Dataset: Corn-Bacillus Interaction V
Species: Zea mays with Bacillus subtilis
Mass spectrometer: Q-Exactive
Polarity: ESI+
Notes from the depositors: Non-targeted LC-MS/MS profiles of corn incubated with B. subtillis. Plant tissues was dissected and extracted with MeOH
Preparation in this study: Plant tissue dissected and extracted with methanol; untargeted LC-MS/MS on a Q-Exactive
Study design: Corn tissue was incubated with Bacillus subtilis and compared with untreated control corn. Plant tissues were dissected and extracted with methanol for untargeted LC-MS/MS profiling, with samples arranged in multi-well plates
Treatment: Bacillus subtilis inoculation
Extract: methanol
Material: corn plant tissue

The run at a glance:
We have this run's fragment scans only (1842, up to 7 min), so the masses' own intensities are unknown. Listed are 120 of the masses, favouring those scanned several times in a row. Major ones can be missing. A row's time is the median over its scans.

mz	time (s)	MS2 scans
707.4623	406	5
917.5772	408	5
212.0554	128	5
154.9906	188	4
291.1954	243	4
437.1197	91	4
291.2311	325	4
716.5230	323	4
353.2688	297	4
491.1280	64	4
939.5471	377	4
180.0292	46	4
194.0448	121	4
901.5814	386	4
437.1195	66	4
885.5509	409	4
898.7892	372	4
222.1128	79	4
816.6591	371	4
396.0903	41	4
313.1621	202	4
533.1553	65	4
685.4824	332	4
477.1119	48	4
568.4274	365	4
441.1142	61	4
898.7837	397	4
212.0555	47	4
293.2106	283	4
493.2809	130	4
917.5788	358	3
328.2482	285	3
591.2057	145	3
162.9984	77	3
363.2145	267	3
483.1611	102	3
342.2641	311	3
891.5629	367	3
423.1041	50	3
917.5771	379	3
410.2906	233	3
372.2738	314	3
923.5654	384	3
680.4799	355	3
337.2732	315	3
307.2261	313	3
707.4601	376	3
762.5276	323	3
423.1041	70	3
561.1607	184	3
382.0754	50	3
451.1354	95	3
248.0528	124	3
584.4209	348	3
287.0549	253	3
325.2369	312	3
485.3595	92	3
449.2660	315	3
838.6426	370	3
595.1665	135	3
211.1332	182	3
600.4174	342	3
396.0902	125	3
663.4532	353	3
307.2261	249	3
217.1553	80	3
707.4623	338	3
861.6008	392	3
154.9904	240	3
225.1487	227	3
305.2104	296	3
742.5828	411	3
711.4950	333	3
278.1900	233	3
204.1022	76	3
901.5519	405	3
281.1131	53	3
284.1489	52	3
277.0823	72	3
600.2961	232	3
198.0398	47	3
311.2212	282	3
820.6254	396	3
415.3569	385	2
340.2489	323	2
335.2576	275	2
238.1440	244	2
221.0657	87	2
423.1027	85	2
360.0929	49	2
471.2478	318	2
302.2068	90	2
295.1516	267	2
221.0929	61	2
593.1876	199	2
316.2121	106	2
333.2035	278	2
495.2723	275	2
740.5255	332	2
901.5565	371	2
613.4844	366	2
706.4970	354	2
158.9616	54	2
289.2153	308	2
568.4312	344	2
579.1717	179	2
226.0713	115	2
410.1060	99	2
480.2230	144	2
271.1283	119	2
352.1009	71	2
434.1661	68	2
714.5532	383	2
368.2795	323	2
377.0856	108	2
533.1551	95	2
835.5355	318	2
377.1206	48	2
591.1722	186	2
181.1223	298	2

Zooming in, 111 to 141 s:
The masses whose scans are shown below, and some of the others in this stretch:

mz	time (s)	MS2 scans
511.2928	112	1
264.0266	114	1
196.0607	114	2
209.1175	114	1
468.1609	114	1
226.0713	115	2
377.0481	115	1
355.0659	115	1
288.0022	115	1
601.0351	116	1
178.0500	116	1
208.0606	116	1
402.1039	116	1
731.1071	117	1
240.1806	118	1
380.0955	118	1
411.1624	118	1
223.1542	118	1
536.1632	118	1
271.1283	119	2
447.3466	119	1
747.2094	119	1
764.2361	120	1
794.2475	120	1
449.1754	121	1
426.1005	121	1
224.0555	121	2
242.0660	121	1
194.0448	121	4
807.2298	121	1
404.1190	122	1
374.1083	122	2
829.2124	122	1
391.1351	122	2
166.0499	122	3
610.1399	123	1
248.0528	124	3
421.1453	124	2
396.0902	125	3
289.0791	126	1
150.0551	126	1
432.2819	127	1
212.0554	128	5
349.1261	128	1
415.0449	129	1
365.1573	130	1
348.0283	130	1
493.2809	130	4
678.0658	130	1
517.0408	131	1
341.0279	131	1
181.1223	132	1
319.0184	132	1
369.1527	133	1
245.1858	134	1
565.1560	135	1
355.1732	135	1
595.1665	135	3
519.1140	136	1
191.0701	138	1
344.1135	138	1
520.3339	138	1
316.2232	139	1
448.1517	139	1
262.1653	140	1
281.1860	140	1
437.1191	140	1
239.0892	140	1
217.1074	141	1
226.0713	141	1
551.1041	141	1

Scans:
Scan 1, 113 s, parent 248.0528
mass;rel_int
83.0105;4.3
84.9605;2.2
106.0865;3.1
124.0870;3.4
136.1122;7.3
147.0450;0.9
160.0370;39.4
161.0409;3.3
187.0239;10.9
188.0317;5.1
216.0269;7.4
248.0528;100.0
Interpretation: Best ion formula, uncertain: C10H11NNaO5+.
Peaks:
  248.0528 precursor
  216.0269 C9H7NNaO4+ loss of CH4O
  188.0317 C8H7NNaO3+ loss of C2H4O2
  187.0239 C8H6NNaO3+•
  160.0370 C7H7NNaO2+ loss of C3H4O3
  83.0105 C2H4NaO2+ loss of C8H7NO3

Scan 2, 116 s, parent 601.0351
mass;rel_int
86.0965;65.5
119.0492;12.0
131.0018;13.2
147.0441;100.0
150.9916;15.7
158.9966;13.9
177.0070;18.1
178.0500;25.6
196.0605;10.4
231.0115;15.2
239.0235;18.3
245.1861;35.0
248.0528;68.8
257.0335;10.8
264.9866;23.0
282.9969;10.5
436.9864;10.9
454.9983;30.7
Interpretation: By mass alone: 86.0965 C5H12N+. Commonly read as 86.0965 (leucine or isoleucine immonium), though other structures fit.

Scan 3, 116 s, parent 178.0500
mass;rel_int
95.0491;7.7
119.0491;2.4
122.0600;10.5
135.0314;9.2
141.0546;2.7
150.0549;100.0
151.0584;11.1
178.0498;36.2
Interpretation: Ion formula C9H8NO3+; adduct and structure open.
Peaks:
  178.0498 precursor
  150.0549 C8H8NO2+ loss of CO
  122.0600 C7H8NO+ loss of C2O2
  95.0491 C6H7O+ loss of C3HNO2

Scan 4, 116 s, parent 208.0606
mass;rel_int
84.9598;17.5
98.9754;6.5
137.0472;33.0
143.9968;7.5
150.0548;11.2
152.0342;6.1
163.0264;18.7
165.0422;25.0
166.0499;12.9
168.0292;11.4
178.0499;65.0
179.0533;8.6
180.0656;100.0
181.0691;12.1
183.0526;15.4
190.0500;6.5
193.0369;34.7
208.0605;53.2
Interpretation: Ion formula C10H10NO4+; adduct and structure open.
Peaks:
  208.0605 precursor
  193.0369 C9H7NO4+•
  190.0500 C10H8NO3+ loss of H2O
  183.0526 C8H9NO4+•
  180.0656 C9H10NO3+ loss of CO
  178.0499 C9H8NO3+ loss of CH2O
  168.0292 C7H6NO4+ loss of C3H4
  166.0499 C8H8NO3+ loss of C2H2O
  165.0422 C8H7NO3+•
  163.0264 C8H5NO3+•
  152.0342 C7H6NO3+ loss of C3H4O
  150.0548 C8H8NO2+ loss of C2H2O2
  137.0472 C7H7NO2+•

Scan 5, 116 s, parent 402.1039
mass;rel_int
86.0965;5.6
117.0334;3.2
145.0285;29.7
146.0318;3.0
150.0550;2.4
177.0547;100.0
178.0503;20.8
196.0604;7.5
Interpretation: Ion formula C16H20NO11+; adduct and structure open.
Peaks:
  196.0604 C9H10NO4+
  178.0503 C9H8NO3+
  177.0547 C10H9O3+
  145.0285 C9H5O2+

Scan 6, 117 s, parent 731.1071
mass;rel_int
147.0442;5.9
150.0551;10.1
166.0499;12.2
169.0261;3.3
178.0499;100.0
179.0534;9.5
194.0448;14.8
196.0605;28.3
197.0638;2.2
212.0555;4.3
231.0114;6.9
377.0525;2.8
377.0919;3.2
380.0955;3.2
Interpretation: Ion formula C30H28NaO20+; adduct and structure open. This scan alone may not settle the call. Some main peaks are unassigned, so the spectrum may be mixed.

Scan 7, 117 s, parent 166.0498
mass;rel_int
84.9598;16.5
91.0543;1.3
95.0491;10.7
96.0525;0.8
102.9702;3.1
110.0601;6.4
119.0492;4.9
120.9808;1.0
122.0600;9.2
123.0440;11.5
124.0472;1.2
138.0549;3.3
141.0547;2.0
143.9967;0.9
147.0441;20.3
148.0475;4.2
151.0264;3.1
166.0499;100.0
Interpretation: Ion C8H8NO3+, likely [M+H]+ of C8H7NO3; structure open.

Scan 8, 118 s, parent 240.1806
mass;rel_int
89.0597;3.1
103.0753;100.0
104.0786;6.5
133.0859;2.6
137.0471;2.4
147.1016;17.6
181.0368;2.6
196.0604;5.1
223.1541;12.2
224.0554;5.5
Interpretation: [M+NH4]+ of C10H22O5: Tetraglyme, COCCOCCOCCOCCOC.
Peaks:
  223.1541 C10H23O5+ loss of NH3
  147.1016 C7H15O3+ from *CCOCCOCCOC
  103.0753 C5H11O2+ from *CCOCCOC
Chance of each structure for C10H22O5 [M+NH4]+:
  Tetraglyme, COCCOCCOCCOCCOC (98%)
  none of these (2%)

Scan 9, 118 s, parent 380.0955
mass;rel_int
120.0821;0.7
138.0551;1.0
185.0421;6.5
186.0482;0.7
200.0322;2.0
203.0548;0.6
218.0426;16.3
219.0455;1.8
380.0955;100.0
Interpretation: Likely HMBOA + O-Hex, COc1ccc2c(c1)OC(OC1OC(CO)C(O)C(O)C1O)C(=O)N2 or a close isomer (C15H19NO9, [M+Na]+).
Peaks:
  380.0955 precursor
  218.0426 C9H9NNaO4+ loss of C6H10O5
  200.0322 C9H7NNaO3+ loss of C6H12O6
  185.0421 C6H10NaO5+ loss of C9H9NO4
  138.0551 C7H8NO2+

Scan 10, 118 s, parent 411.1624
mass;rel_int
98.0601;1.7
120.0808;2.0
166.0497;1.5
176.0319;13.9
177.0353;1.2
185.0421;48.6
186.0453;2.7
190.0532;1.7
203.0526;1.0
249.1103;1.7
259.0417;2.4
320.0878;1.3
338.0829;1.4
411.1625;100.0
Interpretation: Best ion formula, uncertain: C18H28NaO9+. This scan alone may not settle the call.
Peaks:
  411.1625 precursor
  259.0417 C8H12NaO8+ loss of C10H16O
  185.0421 C6H10NaO5+

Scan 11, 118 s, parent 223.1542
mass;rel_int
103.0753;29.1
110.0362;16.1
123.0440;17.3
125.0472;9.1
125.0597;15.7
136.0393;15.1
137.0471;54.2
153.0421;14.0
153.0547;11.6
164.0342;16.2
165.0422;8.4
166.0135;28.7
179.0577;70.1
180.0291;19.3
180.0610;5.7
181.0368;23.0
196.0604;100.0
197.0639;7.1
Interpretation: Appears at about the same time as scan 8, and the two masses fit one molecule, C10H22O5, as [M+NH4]+ there and [M+H]+ here. So this ion is probably C10H23O5+.

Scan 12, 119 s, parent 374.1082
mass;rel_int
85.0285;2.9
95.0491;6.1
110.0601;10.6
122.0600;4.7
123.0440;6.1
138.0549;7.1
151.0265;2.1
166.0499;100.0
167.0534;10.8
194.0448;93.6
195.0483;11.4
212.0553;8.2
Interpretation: Formula C15H19NO10, ion [M+H]+. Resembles DIMBOA + O-Hex (COc1ccc2c(c1)OC(OC1OC(CO)C(O)C(O)C1O)C(=O)N2O) but not peak for peak; possibly an isomer.
Peaks:
  212.0553 C9H10NO5+ loss of C6H10O5
  194.0448 C9H8NO4+ loss of C6H12O6
  166.0499 C8H8NO3+
  138.0549 C7H8NO2+
  122.0600 C7H8NO+
  110.0601 C6H8NO+
  95.0491 C6H7O+
  85.0285 C4H5O2+

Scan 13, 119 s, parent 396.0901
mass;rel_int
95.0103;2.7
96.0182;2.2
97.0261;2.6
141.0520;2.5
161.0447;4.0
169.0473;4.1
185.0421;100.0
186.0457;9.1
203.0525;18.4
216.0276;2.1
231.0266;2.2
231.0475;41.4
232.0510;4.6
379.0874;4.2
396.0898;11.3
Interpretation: Comes out with scan 12, and the two masses fit one molecule, C15H19NO10, as [M+H]+ there and [M+Na]+ here. Likely DIMBOA + O-Hex, COc1ccc2c(c1)OC(OC1OC(CO)C(O)C(O)C1O)C(=O)N2O or a close isomer (C15H19NO10, [M+Na]+).
Peaks:
  396.0898 precursor
  231.0475 C7H12NaO7+ loss of C8H7NO3
  203.0525 C6H12NaO6+ loss of C9H7NO4
  185.0421 C6H10NaO5+
  169.0473 C6H10NaO4+

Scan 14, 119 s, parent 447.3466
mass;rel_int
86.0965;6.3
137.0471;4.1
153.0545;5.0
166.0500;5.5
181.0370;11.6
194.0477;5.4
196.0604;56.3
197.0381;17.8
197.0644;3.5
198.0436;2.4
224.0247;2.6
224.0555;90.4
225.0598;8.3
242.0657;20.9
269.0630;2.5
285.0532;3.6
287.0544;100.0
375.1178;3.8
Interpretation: Best ion formula, uncertain: C28H47O4+. This scan alone may not settle the call. Some main peaks are unassigned, so the spectrum may be mixed.

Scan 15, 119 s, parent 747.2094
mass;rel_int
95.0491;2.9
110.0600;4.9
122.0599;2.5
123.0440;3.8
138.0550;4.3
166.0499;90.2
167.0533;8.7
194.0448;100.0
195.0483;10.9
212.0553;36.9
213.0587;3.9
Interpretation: Elutes with scan 12, and the two masses fit one molecule, C15H19NO10, as [M+H]+ there and [2M+H]+ here. The ion is then C30H39N2O20+.
Peaks:
  212.0553 C9H10NO5+
  194.0448 C9H8NO4+
  166.0499 C8H8NO3+
  138.0550 C7H8NO2+
  110.0600 C6H8NO+

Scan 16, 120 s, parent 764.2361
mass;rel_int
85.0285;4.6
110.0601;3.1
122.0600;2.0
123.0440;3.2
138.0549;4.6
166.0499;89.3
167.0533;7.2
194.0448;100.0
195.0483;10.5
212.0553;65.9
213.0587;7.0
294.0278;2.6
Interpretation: Comes out with scan 12, and the two masses fit one molecule, C15H19NO10, as [M+H]+ there and [2M+NH4]+ here. That would make the ion C30H42N3O20+.
Peaks:
  212.0553 C9H10NO5+
  194.0448 C9H8NO4+
  166.0499 C8H8NO3+
  138.0549 C7H8NO2+
  85.0285 C4H5O2+

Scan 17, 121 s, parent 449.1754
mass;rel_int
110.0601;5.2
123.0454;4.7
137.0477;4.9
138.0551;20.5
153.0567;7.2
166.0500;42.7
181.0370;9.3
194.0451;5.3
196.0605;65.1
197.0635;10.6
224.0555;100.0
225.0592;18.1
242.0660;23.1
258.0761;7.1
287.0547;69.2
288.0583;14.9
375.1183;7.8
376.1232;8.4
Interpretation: Best ion formula, uncertain: C18H29N2O11+.
Peaks:
  376.1232 C15H22NO10+ loss of C3H7NO
  287.0547 C15H11O6+
  242.0660 C10H12NO6+
  224.0555 C10H10NO5+
  196.0605 C9H10NO4+
  194.0451 C9H8NO4+
  166.0500 C8H8NO3+
  138.0551 C7H8NO2+
  110.0601 C6H8NO+

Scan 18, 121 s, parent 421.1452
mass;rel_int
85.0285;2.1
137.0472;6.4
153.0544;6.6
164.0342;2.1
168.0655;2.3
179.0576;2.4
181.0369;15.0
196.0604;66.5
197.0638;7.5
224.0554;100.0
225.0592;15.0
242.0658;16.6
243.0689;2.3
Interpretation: Likely COc1ccc2c(c1OC)OC(OC1OC(CO)C(O)C(O)C1O)C(=O)N2O or a close isomer (C16H21NO11, [M+NH4]+).
Peaks:
  242.0658 C10H12NO6+ loss of C6H13NO5
  224.0554 C10H10NO5+ loss of C6H15NO6
  196.0604 C9H10NO4+
  181.0369 C8H7NO4+•
  153.0544 C8H9O3+

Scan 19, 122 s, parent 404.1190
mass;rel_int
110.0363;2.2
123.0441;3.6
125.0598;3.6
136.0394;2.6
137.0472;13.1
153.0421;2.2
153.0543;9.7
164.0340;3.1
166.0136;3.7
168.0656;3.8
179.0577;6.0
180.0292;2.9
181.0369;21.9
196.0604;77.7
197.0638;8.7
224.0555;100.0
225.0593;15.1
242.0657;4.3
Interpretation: Elutes with scan 18, and together they fit one molecule, C16H21NO11, as [M+NH4]+ there and [M+H]+ here. Tentatively COc1ccc2c(c1OC)OC(OC1OC(CO)C(O)C(O)C1O)C(=O)N2O or a related isomer (C16H21NO11, [M+H]+). Class: Organooxygen compounds.
Peaks:
  242.0657 C10H12NO6+ loss of C6H10O5
  224.0555 C10H10NO5+ loss of C6H12O6
  196.0604 C9H10NO4+
  181.0369 C8H7NO4+•
  153.0543 C8H9O3+
  137.0472 C7H7NO2+•

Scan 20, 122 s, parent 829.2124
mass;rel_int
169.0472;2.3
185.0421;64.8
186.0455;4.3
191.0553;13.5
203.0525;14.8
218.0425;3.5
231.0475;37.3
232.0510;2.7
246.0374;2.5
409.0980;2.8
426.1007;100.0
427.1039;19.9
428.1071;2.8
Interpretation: Appears at about the same time as scan 18, and together they fit one molecule, C16H21NO11, as [M+NH4]+ there and [2M+Na]+ here. The ion is then C32H42N2NaO22+.
Peaks:
  231.0475 C7H12NaO7+
  203.0525 C6H12NaO6+
  191.0553 C7H11O6+
  185.0421 C6H10NaO5+

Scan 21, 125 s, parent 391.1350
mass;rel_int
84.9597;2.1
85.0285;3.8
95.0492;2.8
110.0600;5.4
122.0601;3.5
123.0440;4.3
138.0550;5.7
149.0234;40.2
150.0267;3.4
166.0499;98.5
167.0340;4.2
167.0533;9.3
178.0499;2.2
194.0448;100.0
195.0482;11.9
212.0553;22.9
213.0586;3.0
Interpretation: Elutes with scan 13, and together they fit one molecule, C15H19NO10, as [M+Na]+ there and [M+NH4]+ here. Likely DIMBOA + O-Hex, COc1ccc2c(c1)OC(OC1OC(CO)C(O)C(O)C1O)C(=O)N2O or a close isomer (C15H19NO10, [M+NH4]+).
Peaks:
  212.0553 C9H10NO5+ loss of C6H13NO5
  194.0448 C9H8NO4+ loss of C6H15NO6
  167.0340 C8H7O4+
  166.0499 C8H8NO3+
  149.0234 C8H5O3+
  138.0550 C7H8NO2+
  123.0440 C7H7O2+
  110.0600 C6H8NO+

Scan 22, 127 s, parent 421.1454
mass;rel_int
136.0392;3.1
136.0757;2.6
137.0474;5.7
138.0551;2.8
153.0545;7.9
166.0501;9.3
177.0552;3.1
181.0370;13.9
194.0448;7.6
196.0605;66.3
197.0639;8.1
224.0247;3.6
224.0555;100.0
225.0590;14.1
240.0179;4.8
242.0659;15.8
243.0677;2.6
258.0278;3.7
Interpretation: Likely COc1ccc2c(c1OC)OC(OC1OC(CO)C(O)C(O)C1O)C(=O)N2O or a close isomer (C16H21NO11, [M+NH4]+).
Peaks:
  242.0659 C10H12NO6+ loss of C6H13NO5
  224.0555 C10H10NO5+ loss of C6H15NO6
  196.0605 C9H10NO4+
  194.0448 C9H8NO4+
  181.0370 C8H7NO4+•
  166.0501 C8H8NO3+
  153.0545 C8H9O3+

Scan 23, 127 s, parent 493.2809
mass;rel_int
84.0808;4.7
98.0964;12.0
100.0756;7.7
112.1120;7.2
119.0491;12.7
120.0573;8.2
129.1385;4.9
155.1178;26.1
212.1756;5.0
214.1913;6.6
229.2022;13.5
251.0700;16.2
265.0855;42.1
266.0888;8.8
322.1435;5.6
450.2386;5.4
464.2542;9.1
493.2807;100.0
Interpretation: Tentatively O=C1C2c3cc(ccc3OC2c2ccc(O)cc2)C2CC(O)=NCCCN1CCCCNCCCN2 or a related isomer (C28H36N4O4, [M+H]+).
Peaks:
  493.2807 precursor
  464.2542 C27H34N3O4+ loss of CH3N
  450.2386 C26H32N3O4+ loss of C2H5N
  322.1435 C20H20NO3+ loss of C8H17N3O
  265.0855 C17H13O3+
  251.0700 C16H11O3+
  229.2022 C11H25N4O+
  214.1913 C11H24N3O+
  212.1756 C11H22N3O+
  155.1178 C8H15N2O+
  129.1385 C7H17N2+
  120.0573 C8H8O+•
  119.0491 C8H7O+
  112.1120 C7H14N+
  100.0756 C5H10NO+
  98.0964 C6H12N+
  84.0808 C5H10N+
Chance of each structure for C28H36N4O4 [M+H]+:
  O=C1C2c3cc(ccc3OC2c2ccc(O)cc2)C2CC(O)=NCCCN1CCCCNCCCN2 (35%)
  O=C1CC2NCCCNCCCCN(CCCN1)C(=O)C=Cc1ccc(O)c(c1)Oc1ccc2cc1 (12%)
  O=C1CC2NCCCNCCCCN(CCCN1)C(=O)C1c3c(cccc32)OC1c1ccc(O)cc1 (11%)
  O=C1CC2NCCCCNCCCN(CCCN1)C(=O)C1c3cc2ccc3OC1c1ccc(O)cc1 (6%)
  none of these (36%)

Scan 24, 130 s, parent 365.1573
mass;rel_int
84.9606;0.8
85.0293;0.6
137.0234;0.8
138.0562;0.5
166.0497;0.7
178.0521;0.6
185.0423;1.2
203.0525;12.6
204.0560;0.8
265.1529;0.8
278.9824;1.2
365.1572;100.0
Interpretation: Ion C17H26NaO7+, likely [M+Na]+ of C17H26O7; structure open.
Peaks:
  365.1572 precursor
  203.0525 C6H12NaO6+ loss of C11H14O
  185.0423 C6H10NaO5+ loss of C11H16O2
  137.0234 C7H5O3+
  85.0293 C4H5O2+
Chance of each structure for C17H26O7 [M+Na]+:
  CC(C)(CCc1ccc(O)cc1)OC1OC(CO)C(O)C(O)C1O (27%)
  Jasmolone glucoside, CCC=CCC1=C(C)C(OC2OC(CO)C(O)C(O)C2O)CC1=O (4%)
  none of these (69%)

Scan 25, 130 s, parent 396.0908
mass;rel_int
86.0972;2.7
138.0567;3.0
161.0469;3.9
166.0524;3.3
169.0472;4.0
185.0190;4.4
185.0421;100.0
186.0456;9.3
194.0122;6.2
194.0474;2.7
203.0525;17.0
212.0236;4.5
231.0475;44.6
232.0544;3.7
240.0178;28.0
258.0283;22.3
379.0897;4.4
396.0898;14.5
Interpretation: Comes out with scan 12, and the two masses fit one molecule, C15H19NO10, as [M+H]+ there and [M+Na]+ here. Likely DIMBOA + O-Hex, COc1ccc2c(c1)OC(OC1OC(CO)C(O)C(O)C1O)C(=O)N2O or a close isomer (C15H19NO10, [M+Na]+). Class: Organooxygen compounds.
Peaks:
  396.0898 precursor
  231.0475 C7H12NaO7+ loss of C8H7NO3
  203.0525 C6H12NaO6+ loss of C9H7NO4
  185.0421 C6H10NaO5+

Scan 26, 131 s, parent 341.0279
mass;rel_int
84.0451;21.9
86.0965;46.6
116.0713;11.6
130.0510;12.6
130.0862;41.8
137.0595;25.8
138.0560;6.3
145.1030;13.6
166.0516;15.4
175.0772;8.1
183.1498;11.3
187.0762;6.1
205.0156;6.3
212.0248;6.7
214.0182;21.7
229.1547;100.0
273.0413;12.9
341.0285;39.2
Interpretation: By mass alone: 138.0560 C7H8NO2+, 116.0713 C5H10NO2+, 86.0965 C5H12N+, 84.0451 C4H6NO+. Commonly read as 86.0965 (leucine or isoleucine immonium), 84.0451 (glutamate or glutamine fragment), though other structures fit.

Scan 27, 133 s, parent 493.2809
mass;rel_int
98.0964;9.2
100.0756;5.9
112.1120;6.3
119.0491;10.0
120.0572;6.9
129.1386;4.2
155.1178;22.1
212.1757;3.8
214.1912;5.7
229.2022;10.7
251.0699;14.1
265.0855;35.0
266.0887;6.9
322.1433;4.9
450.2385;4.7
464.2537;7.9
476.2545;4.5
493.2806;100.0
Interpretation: Tentatively O=C1C2c3cc(ccc3OC2c2ccc(O)cc2)C2CC(O)=NCCCN1CCCCNCCCN2 or a related isomer (C28H36N4O4, [M+H]+). Class: 2-arylbenzofuran flavonoids.
Peaks:
  493.2806 precursor
  476.2545 C28H34N3O4+ loss of NH3
  464.2537 C27H34N3O4+ loss of CH3N
  450.2385 C26H32N3O4+ loss of C2H5N
  322.1433 C20H20NO3+ loss of C8H17N3O
  265.0855 C17H13O3+
  251.0699 C16H11O3+
  229.2022 C11H25N4O+
  214.1912 C11H24N3O+
  212.1757 C11H22N3O+
  155.1178 C8H15N2O+
  129.1386 C7H17N2+
  120.0572 C8H8O+•
  119.0491 C8H7O+
  112.1120 C7H14N+
  100.0756 C5H10NO+
  98.0964 C6H12N+
Chance of each structure for C28H36N4O4 [M+H]+:
  O=C1C2c3cc(ccc3OC2c2ccc(O)cc2)C2CC(O)=NCCCN1CCCCNCCCN2 (35%)
  O=C1CC2NCCCNCCCCN(CCCN1)C(=O)C=Cc1ccc(O)c(c1)Oc1ccc2cc1 (12%)
  O=C1CC2NCCCNCCCCN(CCCN1)C(=O)C1c3c(cccc32)OC1c1ccc(O)cc1 (11%)
  O=C1CC2NCCCCNCCCN(CCCN1)C(=O)C1c3cc2ccc3OC1c1ccc(O)cc1 (6%)
  none of these (36%)

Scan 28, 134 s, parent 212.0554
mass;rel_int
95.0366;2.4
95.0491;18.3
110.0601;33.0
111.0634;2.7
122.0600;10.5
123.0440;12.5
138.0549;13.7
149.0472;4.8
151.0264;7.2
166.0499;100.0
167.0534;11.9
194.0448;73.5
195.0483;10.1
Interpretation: [M+H]+ of C9H9NO5, probably DIMBOA, COc1ccc2c(c1)OC(O)C(=O)N2O.
Peaks:
  194.0448 C9H8NO4+ loss of H2O
  166.0499 C8H8NO3+ loss of CH2O2
  138.0549 C7H8NO2+ loss of C2H2O3
  123.0440 C7H7O2+ loss of C2H3NO3
  122.0600 C7H8NO+ loss of C2H2O4
  110.0601 C6H8NO+ loss of C3H2O4
  95.0491 C6H7O+ loss of C3H3NO4
Chance of each structure for C9H9NO5 [M+H]+:
  DIMBOA, COc1ccc2c(c1)OC(O)C(=O)N2O (80%)
  none of these (20%)

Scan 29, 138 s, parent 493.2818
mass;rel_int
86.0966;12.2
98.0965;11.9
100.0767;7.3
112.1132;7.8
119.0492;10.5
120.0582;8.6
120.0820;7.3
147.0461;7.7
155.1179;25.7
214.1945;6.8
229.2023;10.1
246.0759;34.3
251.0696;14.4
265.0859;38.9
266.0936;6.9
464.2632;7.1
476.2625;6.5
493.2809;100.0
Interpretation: Tentatively O=C1C2c3cc(ccc3OC2c2ccc(O)cc2)C2CC(O)=NCCCN1CCCCNCCCN2 or a related isomer (C28H36N4O4, [M+H]+). This scan alone may not settle the call.
Peaks:
  493.2809 precursor
  265.0859 C17H13O3+
  251.0696 C16H11O3+
  246.0759 C13H12NO4+
  229.2023 C11H25N4O+
  155.1179 C8H15N2O+
  119.0492 C8H7O+
  100.0767 C5H10NO+
  98.0965 C6H12N+
  86.0966 C5H12N+
Chance of each structure for C28H36N4O4 [M+H]+:
  O=C1C2c3cc(ccc3OC2c2ccc(O)cc2)C2CC(O)=NCCCN1CCCCNCCCN2 (30%)
  O=C1CC2NCCCCNCCCN(CCCN1)C(=O)C1c3cc2ccc3OC1c1ccc(O)cc1 (7%)
  O=C1CC2NCCCNCCCCN(CCCN1)C(=O)C=Cc1ccc(O)c(c1)Oc1ccc2cc1 (6%)
  O=C1CC2NCCCNCCCCN(CCCN1)C(=O)C1c3c(cccc32)OC1c1ccc(O)cc1 (5%)
  none of these (52%)

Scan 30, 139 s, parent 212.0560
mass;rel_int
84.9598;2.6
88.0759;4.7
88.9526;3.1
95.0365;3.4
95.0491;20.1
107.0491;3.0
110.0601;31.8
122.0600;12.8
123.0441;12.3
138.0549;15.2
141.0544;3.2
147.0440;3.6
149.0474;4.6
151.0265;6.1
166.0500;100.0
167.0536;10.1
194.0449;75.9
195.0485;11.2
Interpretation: [M+H]+ of C9H9NO5, probably DIMBOA, COc1ccc2c(c1)OC(O)C(=O)N2O. Class: Benzoxazines.
Peaks:
  194.0449 C9H8NO4+ loss of H2O
  166.0500 C8H8NO3+ loss of CH2O2
  138.0549 C7H8NO2+ loss of C2H2O3
  123.0441 C7H7O2+ loss of C2H3NO3
  122.0600 C7H8NO+ loss of C2H2O4
  110.0601 C6H8NO+ loss of C3H2O4
  95.0491 C6H7O+ loss of C3H3NO4
Chance of each structure for C9H9NO5 [M+H]+:
  DIMBOA, COc1ccc2c(c1)OC(O)C(=O)N2O (79%)
  none of these (21%)

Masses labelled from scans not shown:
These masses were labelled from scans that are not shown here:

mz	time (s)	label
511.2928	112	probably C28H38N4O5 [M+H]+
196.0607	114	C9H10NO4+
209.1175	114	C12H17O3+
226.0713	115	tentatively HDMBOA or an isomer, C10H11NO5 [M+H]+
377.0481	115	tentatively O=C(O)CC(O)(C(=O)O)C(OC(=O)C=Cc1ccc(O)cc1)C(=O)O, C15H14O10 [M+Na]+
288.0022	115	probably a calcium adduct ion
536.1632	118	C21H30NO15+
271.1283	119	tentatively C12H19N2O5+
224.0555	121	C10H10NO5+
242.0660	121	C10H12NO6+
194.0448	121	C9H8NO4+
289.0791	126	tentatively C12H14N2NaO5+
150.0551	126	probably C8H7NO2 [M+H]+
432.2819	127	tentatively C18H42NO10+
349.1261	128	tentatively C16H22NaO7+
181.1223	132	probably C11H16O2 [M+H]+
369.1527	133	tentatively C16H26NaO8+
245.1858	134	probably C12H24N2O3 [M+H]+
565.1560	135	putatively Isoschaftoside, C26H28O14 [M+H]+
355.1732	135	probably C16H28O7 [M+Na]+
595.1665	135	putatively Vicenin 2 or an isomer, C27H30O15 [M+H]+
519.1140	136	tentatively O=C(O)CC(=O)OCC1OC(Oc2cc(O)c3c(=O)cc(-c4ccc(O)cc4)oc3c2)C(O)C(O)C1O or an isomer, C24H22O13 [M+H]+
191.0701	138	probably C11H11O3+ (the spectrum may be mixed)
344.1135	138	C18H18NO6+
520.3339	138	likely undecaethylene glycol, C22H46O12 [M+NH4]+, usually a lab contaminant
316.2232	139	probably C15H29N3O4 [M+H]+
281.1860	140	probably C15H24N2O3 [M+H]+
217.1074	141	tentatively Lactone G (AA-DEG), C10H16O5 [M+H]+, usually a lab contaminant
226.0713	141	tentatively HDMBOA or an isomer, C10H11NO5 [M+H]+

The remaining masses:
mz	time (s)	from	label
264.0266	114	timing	probably [M+K]+ of the molecule that gives 226.0713 (tentatively HDMBOA or an isomer)
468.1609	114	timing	probably [2M+NH4]+ of the molecule that gives 226.0713 (tentatively HDMBOA or an isomer)
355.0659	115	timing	probably [M+H]+ of the molecule that gives 377.0481 (C15H14O10)
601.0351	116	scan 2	no label
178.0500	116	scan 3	C9H8NO3+
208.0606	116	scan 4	C10H10NO4+
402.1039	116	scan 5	C16H20NO11+
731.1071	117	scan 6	probably C30H28NaO20+ (the spectrum may be mixed)
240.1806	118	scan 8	Tetraglyme, C10H22O5 [M+NH4]+, usually a lab contaminant
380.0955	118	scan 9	likely HMBOA + O-Hex or an isomer, C15H19NO9 [M+Na]+
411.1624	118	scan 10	tentatively C18H28NaO9+
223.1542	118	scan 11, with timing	probably [M+H]+ of the molecule that gives 240.1806 (Tetraglyme), usually a lab contaminant
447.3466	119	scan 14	tentatively C28H47O4+ (the spectrum may be mixed)
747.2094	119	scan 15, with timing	probably [2M+H]+ of the molecule that gives 391.1351 (likely DIMBOA + O-Hex or an isomer)
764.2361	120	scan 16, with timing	probably [2M+NH4]+ of the molecule that gives 391.1351 (likely DIMBOA + O-Hex or an isomer)
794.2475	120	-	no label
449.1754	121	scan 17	tentatively C18H29N2O11+
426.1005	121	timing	probably [M+Na]+ of the molecule that gives 421.1453 (C16H21NO11)
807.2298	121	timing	probably [2M+H]+ of the molecule that gives 421.1453 (C16H21NO11)
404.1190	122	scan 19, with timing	probably [M+H]+ of the molecule that gives 421.1453 (C16H21NO11)
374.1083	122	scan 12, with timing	probably [M+H]+ of the molecule that gives 391.1351 (likely DIMBOA + O-Hex or an isomer)
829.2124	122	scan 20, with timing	probably [2M+Na]+ of the molecule that gives 421.1453 (C16H21NO11)
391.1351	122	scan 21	likely DIMBOA + O-Hex or an isomer, C15H19NO10 [M+NH4]+
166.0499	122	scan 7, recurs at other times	probably C8H7NO3 [M+H]+ (perhaps background, or a peak's tail)
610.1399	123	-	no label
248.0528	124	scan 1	tentatively C10H11NNaO5+
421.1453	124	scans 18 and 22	likely COc1ccc2c(c1OC)OC(OC1OC(CO)C(O)C(O)C1O)C(=O)N2O or an isomer, C16H21NO11 [M+NH4]+
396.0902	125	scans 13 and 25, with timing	probably [M+Na]+ of the molecule that gives 391.1351 (likely DIMBOA + O-Hex or an isomer)
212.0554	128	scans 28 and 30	likely DIMBOA, C9H9NO5 [M+H]+
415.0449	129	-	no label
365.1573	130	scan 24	probably C17H26O7 [M+Na]+
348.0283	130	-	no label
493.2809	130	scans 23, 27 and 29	tentatively O=C1C2c3cc(ccc3OC2c2ccc(O)cc2)C2CC(O)=NCCCN1CCCCNCCCN2 or an isomer, C28H36N4O4 [M+H]+
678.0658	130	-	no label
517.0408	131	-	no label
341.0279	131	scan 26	no label
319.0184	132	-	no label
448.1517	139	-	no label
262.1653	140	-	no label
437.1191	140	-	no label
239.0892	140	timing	probably [M+Na]+ of the molecule that gives 217.1074 (tentatively Lactone G (AA-DEG)), usually a lab contaminant
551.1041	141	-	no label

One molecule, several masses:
- At 115 s, 3 masses probably come from one molecule, tentatively HDMBOA or an isomer (C10H11NO5): 226.0713 [M+H]+, 264.0266 [M+K]+ and 468.1609 [2M+NH4]+.
- At 115 s, 2 masses probably come from one molecule, tentatively O=C(O)CC(O)(C(=O)O)C(OC(=O)C=Cc1ccc(O)cc1)C(=O)O (C15H14O10): 377.0481 [M+Na]+ and 355.0659 [M+H]+.
- At 118 s, 2 masses probably come from one molecule, Tetraglyme (C10H22O5), usually a lab contaminant: 240.1806 [M+NH4]+ and 223.1542 [M+H]+.
- At 122 s, 5 masses probably come from one molecule, likely DIMBOA + O-Hex or an isomer (C15H19NO10): 391.1351 [M+NH4]+, 374.1083 [M+H]+, 396.0902 [M+Na]+, 747.2094 [2M+H]+ and 764.2361 [2M+NH4]+.
- At 124 s, 5 masses probably come from one molecule, likely COc1ccc2c(c1OC)OC(OC1OC(CO)C(O)C(O)C1O)C(=O)N2O or an isomer (C16H21NO11): 421.1453 [M+NH4]+, 404.1190 [M+H]+, 426.1005 [M+Na]+, 807.2298 [2M+H]+ and 829.2124 [2M+Na]+.
- At 141 s, 2 masses probably come from one molecule, tentatively Lactone G (AA-DEG) (C10H16O5), usually a lab contaminant: 217.1074 [M+H]+ and 239.0892 [M+Na]+.